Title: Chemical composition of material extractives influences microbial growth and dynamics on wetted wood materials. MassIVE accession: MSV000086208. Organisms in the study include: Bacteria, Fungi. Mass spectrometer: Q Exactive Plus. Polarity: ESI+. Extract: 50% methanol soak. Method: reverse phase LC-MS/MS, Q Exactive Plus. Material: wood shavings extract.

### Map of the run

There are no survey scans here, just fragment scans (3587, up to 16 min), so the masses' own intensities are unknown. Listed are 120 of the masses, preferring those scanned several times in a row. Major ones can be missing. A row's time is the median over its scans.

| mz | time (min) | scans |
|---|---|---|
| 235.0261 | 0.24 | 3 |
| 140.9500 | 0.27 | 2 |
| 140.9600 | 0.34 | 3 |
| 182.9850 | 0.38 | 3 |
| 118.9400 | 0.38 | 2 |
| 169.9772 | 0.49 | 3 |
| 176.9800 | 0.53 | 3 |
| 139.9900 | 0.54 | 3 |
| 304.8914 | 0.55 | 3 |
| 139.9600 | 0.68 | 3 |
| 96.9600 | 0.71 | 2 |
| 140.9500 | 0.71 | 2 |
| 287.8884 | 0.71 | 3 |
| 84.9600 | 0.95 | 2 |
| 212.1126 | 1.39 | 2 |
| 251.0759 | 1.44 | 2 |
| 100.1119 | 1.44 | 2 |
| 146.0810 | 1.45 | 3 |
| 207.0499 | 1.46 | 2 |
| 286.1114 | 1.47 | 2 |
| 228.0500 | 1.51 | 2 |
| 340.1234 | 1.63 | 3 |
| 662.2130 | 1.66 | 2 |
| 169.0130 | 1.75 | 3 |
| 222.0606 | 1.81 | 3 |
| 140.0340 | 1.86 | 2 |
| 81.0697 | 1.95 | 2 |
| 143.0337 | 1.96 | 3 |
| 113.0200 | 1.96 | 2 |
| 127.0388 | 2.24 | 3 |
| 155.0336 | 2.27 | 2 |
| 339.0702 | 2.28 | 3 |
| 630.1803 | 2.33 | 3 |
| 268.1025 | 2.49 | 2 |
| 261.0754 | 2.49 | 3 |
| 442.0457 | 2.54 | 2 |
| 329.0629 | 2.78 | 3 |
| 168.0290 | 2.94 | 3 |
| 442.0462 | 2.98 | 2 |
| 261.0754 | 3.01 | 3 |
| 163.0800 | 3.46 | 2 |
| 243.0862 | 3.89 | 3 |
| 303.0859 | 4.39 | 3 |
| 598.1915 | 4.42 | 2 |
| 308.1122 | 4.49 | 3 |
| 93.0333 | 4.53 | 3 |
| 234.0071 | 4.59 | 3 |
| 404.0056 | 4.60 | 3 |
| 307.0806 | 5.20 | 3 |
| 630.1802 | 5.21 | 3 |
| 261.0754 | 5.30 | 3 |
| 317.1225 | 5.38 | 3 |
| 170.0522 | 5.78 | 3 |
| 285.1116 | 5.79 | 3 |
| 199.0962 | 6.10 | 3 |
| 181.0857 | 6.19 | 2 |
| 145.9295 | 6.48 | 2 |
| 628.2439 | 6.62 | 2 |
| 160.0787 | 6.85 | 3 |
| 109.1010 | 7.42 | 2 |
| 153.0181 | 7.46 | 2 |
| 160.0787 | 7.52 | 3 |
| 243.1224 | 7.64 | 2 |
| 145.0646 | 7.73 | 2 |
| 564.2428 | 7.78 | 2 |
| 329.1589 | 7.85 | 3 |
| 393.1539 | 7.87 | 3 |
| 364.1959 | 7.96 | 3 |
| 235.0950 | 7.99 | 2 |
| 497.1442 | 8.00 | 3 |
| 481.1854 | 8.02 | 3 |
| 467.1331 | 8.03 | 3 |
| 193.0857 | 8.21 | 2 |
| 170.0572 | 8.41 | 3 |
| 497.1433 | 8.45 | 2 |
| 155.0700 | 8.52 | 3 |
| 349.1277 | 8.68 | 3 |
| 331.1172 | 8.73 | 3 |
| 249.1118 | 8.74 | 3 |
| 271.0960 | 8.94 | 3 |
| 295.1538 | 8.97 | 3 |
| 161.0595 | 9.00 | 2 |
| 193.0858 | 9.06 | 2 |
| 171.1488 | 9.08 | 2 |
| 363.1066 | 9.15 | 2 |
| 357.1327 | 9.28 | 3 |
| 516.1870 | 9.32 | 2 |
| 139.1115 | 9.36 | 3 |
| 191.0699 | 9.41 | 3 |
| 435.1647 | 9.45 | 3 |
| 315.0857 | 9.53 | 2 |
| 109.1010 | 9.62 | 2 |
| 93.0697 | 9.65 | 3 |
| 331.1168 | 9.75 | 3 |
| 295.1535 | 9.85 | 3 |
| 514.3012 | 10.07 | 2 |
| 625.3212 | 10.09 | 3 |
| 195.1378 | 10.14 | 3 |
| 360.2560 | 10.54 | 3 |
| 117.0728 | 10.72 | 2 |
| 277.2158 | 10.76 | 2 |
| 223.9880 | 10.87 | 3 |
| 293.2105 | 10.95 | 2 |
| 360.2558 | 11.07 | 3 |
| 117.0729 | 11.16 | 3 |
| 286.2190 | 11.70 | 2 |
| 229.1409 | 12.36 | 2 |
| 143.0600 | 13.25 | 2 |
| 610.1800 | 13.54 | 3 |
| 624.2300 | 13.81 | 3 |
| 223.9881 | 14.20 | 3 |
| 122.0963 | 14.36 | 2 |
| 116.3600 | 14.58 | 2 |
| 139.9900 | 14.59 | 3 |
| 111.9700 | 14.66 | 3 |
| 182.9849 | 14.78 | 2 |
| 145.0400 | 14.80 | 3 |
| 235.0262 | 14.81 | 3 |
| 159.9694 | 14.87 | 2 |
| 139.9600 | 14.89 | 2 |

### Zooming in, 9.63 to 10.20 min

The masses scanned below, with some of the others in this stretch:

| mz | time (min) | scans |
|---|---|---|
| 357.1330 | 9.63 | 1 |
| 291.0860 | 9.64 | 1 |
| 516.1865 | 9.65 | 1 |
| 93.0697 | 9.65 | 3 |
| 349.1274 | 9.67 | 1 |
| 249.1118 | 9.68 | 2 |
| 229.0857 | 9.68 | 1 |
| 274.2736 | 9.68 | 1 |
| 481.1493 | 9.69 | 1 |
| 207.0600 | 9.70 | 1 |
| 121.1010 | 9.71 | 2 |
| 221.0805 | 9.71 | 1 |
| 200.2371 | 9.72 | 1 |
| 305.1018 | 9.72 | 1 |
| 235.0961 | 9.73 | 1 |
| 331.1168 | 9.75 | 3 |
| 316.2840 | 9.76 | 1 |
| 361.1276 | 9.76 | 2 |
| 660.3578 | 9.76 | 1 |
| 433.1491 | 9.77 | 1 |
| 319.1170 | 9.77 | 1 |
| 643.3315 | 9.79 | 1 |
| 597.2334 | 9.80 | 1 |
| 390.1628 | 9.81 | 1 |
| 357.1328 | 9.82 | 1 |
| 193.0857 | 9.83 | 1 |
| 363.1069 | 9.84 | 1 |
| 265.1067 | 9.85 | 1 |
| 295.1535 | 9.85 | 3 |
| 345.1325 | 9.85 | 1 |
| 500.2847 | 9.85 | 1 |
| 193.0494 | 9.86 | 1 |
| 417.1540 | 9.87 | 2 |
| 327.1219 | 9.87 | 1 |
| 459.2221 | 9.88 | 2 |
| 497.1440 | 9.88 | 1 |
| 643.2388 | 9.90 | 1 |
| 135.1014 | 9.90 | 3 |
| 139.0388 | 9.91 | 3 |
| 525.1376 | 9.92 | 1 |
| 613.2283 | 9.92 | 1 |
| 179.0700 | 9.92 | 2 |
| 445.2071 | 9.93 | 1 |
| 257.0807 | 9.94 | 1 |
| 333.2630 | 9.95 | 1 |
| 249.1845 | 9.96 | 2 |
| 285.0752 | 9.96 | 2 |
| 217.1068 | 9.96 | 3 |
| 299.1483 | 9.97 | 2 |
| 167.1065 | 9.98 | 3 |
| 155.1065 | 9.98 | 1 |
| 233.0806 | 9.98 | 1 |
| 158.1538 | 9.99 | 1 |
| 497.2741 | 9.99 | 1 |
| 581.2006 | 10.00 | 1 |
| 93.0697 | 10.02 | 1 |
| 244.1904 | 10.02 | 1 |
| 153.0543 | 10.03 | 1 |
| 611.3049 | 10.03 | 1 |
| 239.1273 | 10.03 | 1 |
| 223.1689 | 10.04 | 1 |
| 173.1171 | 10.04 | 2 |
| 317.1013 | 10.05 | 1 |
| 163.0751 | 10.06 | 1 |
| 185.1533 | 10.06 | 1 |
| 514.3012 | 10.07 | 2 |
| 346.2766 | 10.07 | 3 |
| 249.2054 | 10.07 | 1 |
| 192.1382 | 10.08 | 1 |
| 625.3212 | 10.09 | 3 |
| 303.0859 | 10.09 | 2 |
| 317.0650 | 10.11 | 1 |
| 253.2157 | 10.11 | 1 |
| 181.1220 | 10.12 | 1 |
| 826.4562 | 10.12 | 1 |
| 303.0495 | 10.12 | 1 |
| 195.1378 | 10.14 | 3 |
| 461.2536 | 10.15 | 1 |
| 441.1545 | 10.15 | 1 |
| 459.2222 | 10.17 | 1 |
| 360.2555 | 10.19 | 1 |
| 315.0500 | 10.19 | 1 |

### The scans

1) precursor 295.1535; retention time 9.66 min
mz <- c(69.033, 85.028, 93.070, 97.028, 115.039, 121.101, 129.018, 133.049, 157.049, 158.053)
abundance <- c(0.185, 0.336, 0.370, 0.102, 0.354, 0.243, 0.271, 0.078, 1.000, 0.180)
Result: Likely formula C16H22O5 ([M+H]+, ion C16H23O5+).

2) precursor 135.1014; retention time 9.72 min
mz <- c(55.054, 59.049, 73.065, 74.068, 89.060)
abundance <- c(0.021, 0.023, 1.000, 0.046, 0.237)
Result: Losses from the precursor: C2H6O to 89.060. [M+H]+ of C6H14O3, probably 2-(2-Ethoxyethoxy)ethanol, CCOCCOCCO. Likely class: Organooxygen compounds.
Possible structures for C6H14O3 [M+H]+ (probability):
2-(2-Ethoxyethoxy)ethanol, CCOCCOCCO, p=0.80
not listed, p=0.20

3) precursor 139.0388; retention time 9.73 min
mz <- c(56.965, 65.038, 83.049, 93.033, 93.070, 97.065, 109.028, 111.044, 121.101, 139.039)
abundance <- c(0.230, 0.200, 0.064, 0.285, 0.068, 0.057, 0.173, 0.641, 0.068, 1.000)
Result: Losses from the precursor: CO to 111.044, CH2O to 109.028, CH2O2 to 93.033, C2H2O3 to 65.038. [M+H]+ of C7H6O3; a weak lead is 3,4-Dihydroxybenzaldehyde, O=Cc1ccc(O)c(O)c1 or something close to it.
Possible structures for C7H6O3 [M+H]+ (probability):
3,4-Dihydroxybenzaldehyde, O=Cc1ccc(O)c(O)c1, p=0.29
2,3-Dihydroxybenzaldehyde, O=Cc1cccc(O)c1O, p=0.06
2,5-Dihydroxybenzaldehyde, O=Cc1cc(O)ccc1O, p=0.04
not listed, p=0.61

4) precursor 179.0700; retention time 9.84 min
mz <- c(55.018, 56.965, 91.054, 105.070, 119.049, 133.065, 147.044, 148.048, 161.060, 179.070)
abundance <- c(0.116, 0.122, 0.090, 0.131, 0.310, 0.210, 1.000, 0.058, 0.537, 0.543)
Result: [M+H]+ of Coniferyl aldehyde (C10H10O3); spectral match. COc1cc(C=CC=O)ccc1O A positional isomer or stereoisomer could give the same spectrum. Compound class: Benzenoids / Phenols.

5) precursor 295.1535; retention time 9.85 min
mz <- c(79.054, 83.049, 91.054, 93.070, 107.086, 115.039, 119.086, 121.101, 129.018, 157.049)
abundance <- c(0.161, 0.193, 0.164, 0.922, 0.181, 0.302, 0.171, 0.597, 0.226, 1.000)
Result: Assigned ions: 157.049 C7H9O4+, 129.018 C5H5O4+, 121.101 C9H13+, 115.039 C5H7O3+, 93.070 C7H9+, 83.049 C5H7O+. Ion formula C16H23O5+; adduct and structure open. Possibly formed in the source.

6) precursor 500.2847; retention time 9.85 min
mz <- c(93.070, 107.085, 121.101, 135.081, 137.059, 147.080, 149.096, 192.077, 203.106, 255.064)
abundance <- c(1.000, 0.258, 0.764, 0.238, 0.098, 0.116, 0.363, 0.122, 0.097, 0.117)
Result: Ion formula probably C25H42NO9+.

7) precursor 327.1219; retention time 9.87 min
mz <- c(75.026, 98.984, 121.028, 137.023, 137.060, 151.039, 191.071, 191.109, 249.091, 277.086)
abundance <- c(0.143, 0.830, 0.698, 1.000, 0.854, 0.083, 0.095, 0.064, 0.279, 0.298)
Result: Assigned ions: 277.086 C18H13O3+, 249.091 C17H13O2+, 191.071 C11H11O3+, 137.060 C8H9O2+, 137.023 C7H5O3+, 121.028 C7H5O2+. Ion formula probably C19H19O5+.

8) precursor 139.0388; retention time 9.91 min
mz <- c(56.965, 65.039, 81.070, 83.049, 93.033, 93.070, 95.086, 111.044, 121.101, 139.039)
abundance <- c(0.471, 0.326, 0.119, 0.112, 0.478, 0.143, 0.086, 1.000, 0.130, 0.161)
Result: Losses from the precursor: CO to 111.044, CH2O2 to 93.033, C2H2O3 to 65.039. Tentatively 3,4-Dihydroxybenzaldehyde, O=Cc1ccc(O)c(O)c1 (C7H6O3, [M+H]+).
Possible structures for C7H6O3 [M+H]+ (probability):
3,4-Dihydroxybenzaldehyde, O=Cc1ccc(O)c(O)c1, p=0.59
2,3-Dihydroxybenzaldehyde, O=Cc1cccc(O)c1O, p=0.06
2,5-Dihydroxybenzaldehyde, O=Cc1cc(O)ccc1O, p=0.04
not listed, p=0.31

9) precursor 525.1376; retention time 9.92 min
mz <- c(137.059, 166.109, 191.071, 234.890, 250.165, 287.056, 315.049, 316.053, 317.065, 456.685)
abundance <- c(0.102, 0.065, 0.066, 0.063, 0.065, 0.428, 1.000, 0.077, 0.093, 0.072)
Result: Assigned product ions: 317.065 C16H13O7+, 315.049 C16H11O7+, 191.071 C11H11O3+, 137.059 C8H9O2+. Likely formula C27H24O11 ([M+H]+, ion C27H25O11+).
Possible structures for C27H24O11 [M+H]+ (probability):
Palstatin, COc1cc(C2Oc3cc(-c4cc(=O)c5c(O)cc(O)cc5o4)cc(OC)c3OC2CO)cc(OC)c1O, p=0.45
COc1cc2c(c(-c3cc(=O)c4c(O)cc(O)cc4o3)c1)OC(c1cc(OC)c(O)c(OC)c1)C(CO)O2, p=0.07
not listed, p=0.48

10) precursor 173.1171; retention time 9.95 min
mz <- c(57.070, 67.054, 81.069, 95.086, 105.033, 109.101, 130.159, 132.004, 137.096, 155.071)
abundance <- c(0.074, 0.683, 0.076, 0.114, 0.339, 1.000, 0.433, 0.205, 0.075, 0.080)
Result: Losses from the precursor: CH2O2 + H2O to 109.101. Likely formula C9H16O3 ([M+H]+, ion C9H17O3+). A better scan would help confirm this.
Possible structures for C9H16O3 [M+H]+ (probability):
FA 9:1+1O, O=CCCCCCCCC(=O)O, p=0.13
not listed, p=0.87

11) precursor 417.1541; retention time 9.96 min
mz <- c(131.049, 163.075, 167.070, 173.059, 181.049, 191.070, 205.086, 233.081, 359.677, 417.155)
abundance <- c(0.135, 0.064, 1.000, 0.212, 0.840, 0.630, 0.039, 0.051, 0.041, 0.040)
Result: Ion formula C22H25O8+; adduct and structure open. Likely class: Furanoid lignans.

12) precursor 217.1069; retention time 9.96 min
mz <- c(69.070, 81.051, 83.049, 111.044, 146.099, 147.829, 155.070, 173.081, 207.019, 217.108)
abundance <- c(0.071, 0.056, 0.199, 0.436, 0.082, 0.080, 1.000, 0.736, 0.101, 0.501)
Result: Tentatively Lactone G (AA-DEG), O=C1CCCCC(=O)OCCOCCO1 (C10H16O5, [M+H]+).
Possible structures (probability):
Lactone G (AA-DEG), O=C1CCCCC(=O)OCCOCCO1 as [M+H]+, p=0.65
bis(2-hydroxyethyl) hexanedioate, O=C(CCCCC(=O)OCCO)OCCO as [M+H-H2O]+, p=0.07
6-[2-(2-hydroxyethoxy)ethoxy]-6-oxohexanoic acid, O=C(O)CCCCC(=O)OCCOCCO as [M+H-H2O]+, p=0.06
not listed, p=0.22

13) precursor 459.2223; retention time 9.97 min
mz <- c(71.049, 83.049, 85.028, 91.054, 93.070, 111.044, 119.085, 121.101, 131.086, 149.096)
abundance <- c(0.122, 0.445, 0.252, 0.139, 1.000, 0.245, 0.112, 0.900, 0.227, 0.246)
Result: Fragment formulas: 121.101 C9H13+, 93.070 C7H9+, 85.028 C4H5O2+, 83.049 C5H7O+. Formula only (level 4): C22H34O10, [M+H]+.

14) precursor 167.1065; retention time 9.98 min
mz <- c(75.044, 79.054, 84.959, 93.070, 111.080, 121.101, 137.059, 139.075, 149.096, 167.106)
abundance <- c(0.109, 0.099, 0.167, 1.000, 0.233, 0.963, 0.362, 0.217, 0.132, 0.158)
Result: Likely formula C10H14O2 ([M+H]+, ion C10H15O2+).

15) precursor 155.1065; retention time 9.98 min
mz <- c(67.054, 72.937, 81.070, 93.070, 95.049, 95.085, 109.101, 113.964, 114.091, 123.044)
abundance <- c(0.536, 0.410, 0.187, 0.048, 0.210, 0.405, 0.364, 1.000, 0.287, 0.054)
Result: Comes out with scan 10, and together they fit one molecule, C9H16O3, as [M+H]+ there and [M+H-H2O]+ here. The ion is then C9H15O2+.
Possible structures for C9H14O2 [M+H]+ (probability):
5-pent-1-enyloxolan-2-one, CCCC=CC1CCC(=O)O1, p=0.13
not listed, p=0.87

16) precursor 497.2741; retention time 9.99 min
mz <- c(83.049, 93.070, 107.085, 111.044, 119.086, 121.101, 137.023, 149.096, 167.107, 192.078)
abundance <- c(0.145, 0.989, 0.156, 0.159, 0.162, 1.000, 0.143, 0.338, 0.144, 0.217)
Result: Likely formula C26H40O9 ([M+H]+, ion C26H41O9+).

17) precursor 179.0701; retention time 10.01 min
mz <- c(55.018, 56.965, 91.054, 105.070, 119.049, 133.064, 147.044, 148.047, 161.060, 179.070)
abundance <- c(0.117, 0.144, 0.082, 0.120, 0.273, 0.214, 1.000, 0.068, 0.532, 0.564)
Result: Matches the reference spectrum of Coniferyl aldehyde. Formula C10H10O3, ion [M+H]+, structure COc1cc(C=CC=O)ccc1O. Belongs to Benzenoids / Phenols.

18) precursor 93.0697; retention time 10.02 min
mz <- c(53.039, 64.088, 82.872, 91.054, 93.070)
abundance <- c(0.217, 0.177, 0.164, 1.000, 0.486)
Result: Ion formula C7H9+; adduct and structure open. Possibly formed in the source.

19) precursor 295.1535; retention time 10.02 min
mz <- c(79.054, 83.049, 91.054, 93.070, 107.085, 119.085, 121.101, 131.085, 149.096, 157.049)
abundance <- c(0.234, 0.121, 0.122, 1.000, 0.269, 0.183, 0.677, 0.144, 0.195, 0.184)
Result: Fragment formulas: 121.101 C9H13+, 107.085 C8H11+, 93.070 C7H9+, 79.054 C6H7+. Ion formula C16H23O5+; adduct and structure open.

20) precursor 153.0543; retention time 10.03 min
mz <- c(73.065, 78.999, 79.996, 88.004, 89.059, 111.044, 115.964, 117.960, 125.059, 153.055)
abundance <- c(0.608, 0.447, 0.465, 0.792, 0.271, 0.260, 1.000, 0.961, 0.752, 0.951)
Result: Losses from the precursor: CO to 125.059, C2H2O to 111.044. Ion formula probably C8H9O3+. Possibly formed in the source. Much of the strong signal is not assigned to this ion.

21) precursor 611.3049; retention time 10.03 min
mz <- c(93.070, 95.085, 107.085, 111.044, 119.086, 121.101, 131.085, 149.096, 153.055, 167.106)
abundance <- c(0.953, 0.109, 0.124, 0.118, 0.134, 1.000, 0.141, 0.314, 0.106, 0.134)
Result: Ion formula probably C31H47O12+.

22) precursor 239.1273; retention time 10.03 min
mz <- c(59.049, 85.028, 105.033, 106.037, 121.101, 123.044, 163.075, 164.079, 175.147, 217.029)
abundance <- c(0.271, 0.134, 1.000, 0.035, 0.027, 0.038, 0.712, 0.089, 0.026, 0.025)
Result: Assigned product ions: 163.075 C10H11O2+, 105.033 C7H5O+, 59.049 C3H7O+. Likely formula C13H18O4 ([M+H]+, ion C13H19O4+).
Possible structures for C13H18O4 [M+H]+ (probability):
2-[2-(2-methoxyethoxy)ethoxy]-1-phenylethanone, COCCOCCOCC(=O)c1ccccc1, p=0.14
1-(2-hydroxypropoxy)propan-2-yl benzoate, CC(O)COCC(C)OC(=O)c1ccccc1, p=0.09
not listed, p=0.77

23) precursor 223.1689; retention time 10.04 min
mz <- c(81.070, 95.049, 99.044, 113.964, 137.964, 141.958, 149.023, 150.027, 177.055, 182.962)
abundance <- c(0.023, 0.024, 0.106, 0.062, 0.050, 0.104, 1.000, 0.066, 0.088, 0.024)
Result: Ion formula probably C14H23O2+. Much of the strong signal is not assigned to this ion.

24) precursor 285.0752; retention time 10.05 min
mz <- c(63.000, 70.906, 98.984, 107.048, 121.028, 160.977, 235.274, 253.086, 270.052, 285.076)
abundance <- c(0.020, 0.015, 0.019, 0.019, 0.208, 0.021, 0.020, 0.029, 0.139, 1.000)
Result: Likely formula C16H12O5 ([M+H]+, ion C16H13O5+).
Possible structures (probability):
2-(2,5-dihydroxy-4-methoxyphenyl)chromen-4-one, COc1cc(O)c(-c2cc(=O)c3ccccc3o2)cc1O as [M+H]+, p=0.08
COc1cc(O)cc(-c2cc(=O)c3ccccc3o2)c1O as [M+H]+ (in silico), p=0.05
2-(4-hydroxyphenyl)-5-methoxychromenylium-6,7-diol, COc1c(O)c(O)cc2[o+]c(-c3ccc(O)cc3)ccc12 as [M]+, p=0.04
not listed, p=0.83

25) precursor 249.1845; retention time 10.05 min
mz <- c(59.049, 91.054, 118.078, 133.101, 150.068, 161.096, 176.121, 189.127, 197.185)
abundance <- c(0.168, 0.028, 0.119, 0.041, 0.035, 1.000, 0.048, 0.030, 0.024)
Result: Peaks explained: 161.096 C11H13O+, 133.101 C10H13+, 59.049 C3H7O+. Ion formula C16H25O2+; adduct and structure open.

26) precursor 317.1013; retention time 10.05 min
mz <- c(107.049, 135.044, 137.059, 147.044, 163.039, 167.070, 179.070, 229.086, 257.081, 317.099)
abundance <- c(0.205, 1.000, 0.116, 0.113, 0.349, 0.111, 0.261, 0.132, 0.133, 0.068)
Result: Assigned ions: 179.070 C10H11O3+, 163.039 C9H7O3+, 135.044 C8H7O2+, 107.049 C7H7O+. Likely formula C17H16O6 ([M+H]+, ion C17H17O6+).
Possible structures for C17H16O6 [M+H]+ (probability):
COc1cc(C2COc3cc(O)ccc3C2=O)cc(OC)c1O, p=0.10
violanone, COc1ccc(C2COc3cc(O)ccc3C2=O)c(OC)c1O, p=0.09
COc1cc(C2COc3cc(O)ccc3C2=O)cc(O)c1OC (in silico), p=0.08
not listed, p=0.73

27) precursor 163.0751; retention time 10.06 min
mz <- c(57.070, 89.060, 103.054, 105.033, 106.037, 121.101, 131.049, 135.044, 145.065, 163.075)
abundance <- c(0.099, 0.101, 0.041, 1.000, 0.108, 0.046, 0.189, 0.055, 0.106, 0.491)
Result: Ion formula C10H11O2+; adduct and structure open. Possibly formed in the source.

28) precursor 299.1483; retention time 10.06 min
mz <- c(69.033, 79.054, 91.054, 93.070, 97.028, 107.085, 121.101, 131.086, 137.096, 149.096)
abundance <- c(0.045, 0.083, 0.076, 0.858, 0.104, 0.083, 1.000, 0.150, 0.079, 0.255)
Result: Ion formula C15H23O6+; adduct and structure open.

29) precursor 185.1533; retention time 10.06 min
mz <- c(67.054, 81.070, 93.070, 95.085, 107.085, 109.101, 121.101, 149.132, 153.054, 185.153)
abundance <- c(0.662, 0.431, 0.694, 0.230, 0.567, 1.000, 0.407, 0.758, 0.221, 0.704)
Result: Likely formula C11H20O2 ([M+H]+, ion C11H21O2+).

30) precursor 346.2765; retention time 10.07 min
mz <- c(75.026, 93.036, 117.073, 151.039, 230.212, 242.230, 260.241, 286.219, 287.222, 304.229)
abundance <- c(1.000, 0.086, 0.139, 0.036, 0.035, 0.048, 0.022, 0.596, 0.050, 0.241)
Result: Losses from the precursor: C3H6 to 304.229. Candidate ion formulas, none certain: C19H40NO2S+ 0.11. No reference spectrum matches.

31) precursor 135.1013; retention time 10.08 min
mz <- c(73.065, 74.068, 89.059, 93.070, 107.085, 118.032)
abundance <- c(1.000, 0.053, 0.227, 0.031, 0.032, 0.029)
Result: Losses from the precursor: C2H6O to 89.059. [M+H]+ of C6H14O3, probably 2-(2-Ethoxyethoxy)ethanol, CCOCCOCCO. Likely class: Organooxygen compounds.
Possible structures for C6H14O3 [M+H]+ (probability):
2-(2-Ethoxyethoxy)ethanol, CCOCCOCCO, p=0.80
not listed, p=0.20

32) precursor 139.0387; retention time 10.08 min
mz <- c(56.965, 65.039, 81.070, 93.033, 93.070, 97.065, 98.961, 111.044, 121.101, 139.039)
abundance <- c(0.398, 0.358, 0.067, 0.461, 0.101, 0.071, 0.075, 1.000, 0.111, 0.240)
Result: Losses from the precursor: CO to 111.044, CH2O2 to 93.033, C2H2O3 to 65.039. Assigned ions: 111.044 C6H7O2+, 93.033 C6H5O+, 65.039 C5H5+. Tentatively 3,4-Dihydroxybenzaldehyde, O=Cc1ccc(O)c(O)c1 (C7H6O3, [M+H]+).
Possible structures for C7H6O3 [M+H]+ (probability):
3,4-Dihydroxybenzaldehyde, O=Cc1ccc(O)c(O)c1, p=0.59
2,3-Dihydroxybenzaldehyde, O=Cc1cccc(O)c1O, p=0.06
2,5-Dihydroxybenzaldehyde, O=Cc1cc(O)ccc1O, p=0.04
not listed, p=0.31

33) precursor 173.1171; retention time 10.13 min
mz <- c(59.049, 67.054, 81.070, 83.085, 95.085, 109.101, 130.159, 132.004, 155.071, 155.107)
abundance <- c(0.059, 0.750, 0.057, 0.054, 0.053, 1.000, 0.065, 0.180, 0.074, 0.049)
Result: Fragments: 109.101 C8H13+, 81.070 C6H9+, 67.054 C5H7+, 59.049 C3H7O+. Ion formula C9H17O3+; adduct and structure open.

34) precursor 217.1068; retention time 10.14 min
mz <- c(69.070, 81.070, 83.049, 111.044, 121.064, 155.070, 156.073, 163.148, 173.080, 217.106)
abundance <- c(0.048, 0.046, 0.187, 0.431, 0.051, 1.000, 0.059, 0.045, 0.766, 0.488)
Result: Tentatively Lactone G (AA-DEG), O=C1CCCCC(=O)OCCOCCO1 (C10H16O5, [M+H]+).
Possible structures for C10H16O5 [M+H]+ (probability):
Lactone G (AA-DEG), O=C1CCCCC(=O)OCCOCCO1, p=0.61
not listed, p=0.39

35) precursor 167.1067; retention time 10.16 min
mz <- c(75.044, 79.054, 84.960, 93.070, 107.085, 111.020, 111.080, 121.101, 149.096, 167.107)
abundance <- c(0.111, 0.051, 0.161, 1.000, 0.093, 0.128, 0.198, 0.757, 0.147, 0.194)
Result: Losses from the precursor: H2O to 149.096, CH2O2 to 121.101. Likely formula C10H14O2 ([M+H]+, ion C10H15O2+).

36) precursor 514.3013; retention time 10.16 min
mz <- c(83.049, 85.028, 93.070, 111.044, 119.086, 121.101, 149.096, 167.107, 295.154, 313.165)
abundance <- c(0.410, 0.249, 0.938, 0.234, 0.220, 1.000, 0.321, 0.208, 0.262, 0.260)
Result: Elutes with scan 16, and together they fit one molecule, C26H40O9, as [M+H]+ there and [M+NH4]+ here. The ion is then C26H44NO9+.

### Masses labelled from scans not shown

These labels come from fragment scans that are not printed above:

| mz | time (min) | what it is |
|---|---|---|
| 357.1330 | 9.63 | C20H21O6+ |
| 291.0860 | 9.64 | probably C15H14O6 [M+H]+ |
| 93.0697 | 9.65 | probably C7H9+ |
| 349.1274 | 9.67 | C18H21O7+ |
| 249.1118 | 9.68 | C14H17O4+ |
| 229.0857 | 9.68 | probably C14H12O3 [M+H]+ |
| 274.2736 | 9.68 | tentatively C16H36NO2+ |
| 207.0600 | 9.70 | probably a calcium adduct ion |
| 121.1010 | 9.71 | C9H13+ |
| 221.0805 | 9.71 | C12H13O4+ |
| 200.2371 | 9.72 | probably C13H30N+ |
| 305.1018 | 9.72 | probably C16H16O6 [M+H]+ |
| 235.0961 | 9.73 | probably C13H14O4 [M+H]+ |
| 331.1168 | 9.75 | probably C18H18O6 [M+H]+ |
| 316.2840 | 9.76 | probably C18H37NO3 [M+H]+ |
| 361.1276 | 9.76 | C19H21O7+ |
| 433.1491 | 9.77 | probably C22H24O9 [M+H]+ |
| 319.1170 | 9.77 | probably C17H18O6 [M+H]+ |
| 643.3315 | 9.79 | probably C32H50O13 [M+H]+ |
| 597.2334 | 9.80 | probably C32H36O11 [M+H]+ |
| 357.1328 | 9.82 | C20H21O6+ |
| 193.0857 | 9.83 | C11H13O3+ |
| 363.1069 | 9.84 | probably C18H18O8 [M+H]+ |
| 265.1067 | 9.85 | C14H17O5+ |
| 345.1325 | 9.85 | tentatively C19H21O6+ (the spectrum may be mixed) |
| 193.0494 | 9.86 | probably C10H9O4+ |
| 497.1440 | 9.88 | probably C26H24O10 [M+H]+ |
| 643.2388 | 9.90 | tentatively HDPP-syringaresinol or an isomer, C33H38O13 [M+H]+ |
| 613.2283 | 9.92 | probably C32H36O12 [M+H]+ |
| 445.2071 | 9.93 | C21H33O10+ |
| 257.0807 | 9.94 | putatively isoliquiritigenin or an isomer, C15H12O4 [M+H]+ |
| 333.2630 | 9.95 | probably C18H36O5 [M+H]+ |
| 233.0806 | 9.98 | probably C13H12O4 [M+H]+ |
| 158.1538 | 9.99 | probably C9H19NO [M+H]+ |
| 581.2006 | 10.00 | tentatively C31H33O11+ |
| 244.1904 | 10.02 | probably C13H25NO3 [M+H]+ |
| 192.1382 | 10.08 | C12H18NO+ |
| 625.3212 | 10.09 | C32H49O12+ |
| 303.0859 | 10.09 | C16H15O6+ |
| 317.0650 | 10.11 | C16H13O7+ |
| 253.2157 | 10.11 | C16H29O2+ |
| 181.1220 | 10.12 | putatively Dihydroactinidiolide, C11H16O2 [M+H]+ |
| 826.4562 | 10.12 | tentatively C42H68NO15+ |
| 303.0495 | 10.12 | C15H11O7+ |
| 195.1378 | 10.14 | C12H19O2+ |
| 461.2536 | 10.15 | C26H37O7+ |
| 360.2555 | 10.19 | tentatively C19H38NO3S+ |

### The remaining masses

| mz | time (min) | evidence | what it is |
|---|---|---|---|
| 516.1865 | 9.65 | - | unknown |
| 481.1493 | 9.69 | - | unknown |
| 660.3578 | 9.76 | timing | probably [M+NH4]+ of the molecule that gives 643.3315 (C32H50O13) |
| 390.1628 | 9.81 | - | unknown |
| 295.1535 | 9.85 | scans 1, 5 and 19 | probably C16H22O5 [M+H]+ |
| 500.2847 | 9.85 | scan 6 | tentatively C25H42NO9+ |
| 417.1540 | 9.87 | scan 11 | C22H25O8+ |
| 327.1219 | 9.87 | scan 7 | tentatively C19H19O5+ |
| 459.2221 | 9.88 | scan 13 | probably C22H34O10 [M+H]+ |
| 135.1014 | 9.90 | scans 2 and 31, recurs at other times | likely 2-(2-Ethoxyethoxy)ethanol, C6H14O3 [M+H]+, usually a lab contaminant (perhaps background, or a peak's tail) |
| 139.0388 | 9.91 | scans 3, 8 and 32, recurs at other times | tentatively 3,4-Dihydroxybenzaldehyde or an isomer, C7H6O3 [M+H]+ (perhaps background, or a peak's tail) |
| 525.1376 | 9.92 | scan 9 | probably C27H24O11 [M+H]+ |
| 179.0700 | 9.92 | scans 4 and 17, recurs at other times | putatively Coniferyl aldehyde, C10H10O3 [M+H]+ (perhaps background, or a peak's tail) |
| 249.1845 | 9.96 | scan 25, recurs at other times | C16H25O2+ (perhaps background, or a peak's tail) |
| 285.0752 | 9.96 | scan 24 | probably C16H12O5 [M+H]+ |
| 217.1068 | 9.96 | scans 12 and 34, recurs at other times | tentatively Lactone G (AA-DEG), C10H16O5 [M+H]+, usually a lab contaminant (perhaps background, or a peak's tail) |
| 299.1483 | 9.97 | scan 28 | C15H23O6+ |
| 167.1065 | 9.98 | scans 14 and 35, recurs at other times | probably C10H14O2 [M+H]+ (perhaps background, or a peak's tail) |
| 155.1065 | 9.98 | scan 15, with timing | probably [M+H-H2O]+ of the molecule that gives 173.1171 (C9H16O3) |
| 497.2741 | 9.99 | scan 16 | probably C26H40O9 [M+H]+ |
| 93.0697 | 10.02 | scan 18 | probably C7H9+ |
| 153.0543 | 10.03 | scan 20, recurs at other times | tentatively C8H9O3+ (the spectrum may be mixed) (perhaps background, or a peak's tail) |
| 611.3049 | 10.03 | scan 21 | tentatively C31H47O12+ |
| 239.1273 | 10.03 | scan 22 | probably C13H18O4 [M+H]+ |
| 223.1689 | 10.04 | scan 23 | tentatively C14H23O2+ (the spectrum may be mixed) |
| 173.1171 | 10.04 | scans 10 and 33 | probably C9H16O3 [M+H]+ |
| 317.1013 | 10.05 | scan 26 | probably C17H16O6 [M+H]+ |
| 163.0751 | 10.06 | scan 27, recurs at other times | C10H11O2+ (perhaps background, or a peak's tail) |
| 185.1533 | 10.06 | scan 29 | probably C11H20O2 [M+H]+ |
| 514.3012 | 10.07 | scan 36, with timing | probably [M+NH4]+ of the molecule that gives 497.2741 (C26H40O9) |
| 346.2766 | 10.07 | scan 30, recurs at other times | unknown (perhaps background, or a peak's tail) |
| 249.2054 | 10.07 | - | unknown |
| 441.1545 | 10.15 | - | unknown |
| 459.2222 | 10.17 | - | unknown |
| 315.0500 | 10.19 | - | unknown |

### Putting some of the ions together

- At 9.79 min, 2 masses probably come from one molecule, C32H50O13: 643.3315 [M+H]+ and 660.3578 [M+NH4]+.
- At 9.99 min, 2 masses probably come from one molecule, C26H40O9: 497.2741 [M+H]+ and 514.3012 [M+NH4]+.
- At 10.04 min, 2 masses probably come from one molecule, C9H16O3: 173.1171 [M+H]+ and 155.1065 [M+H-H2O]+.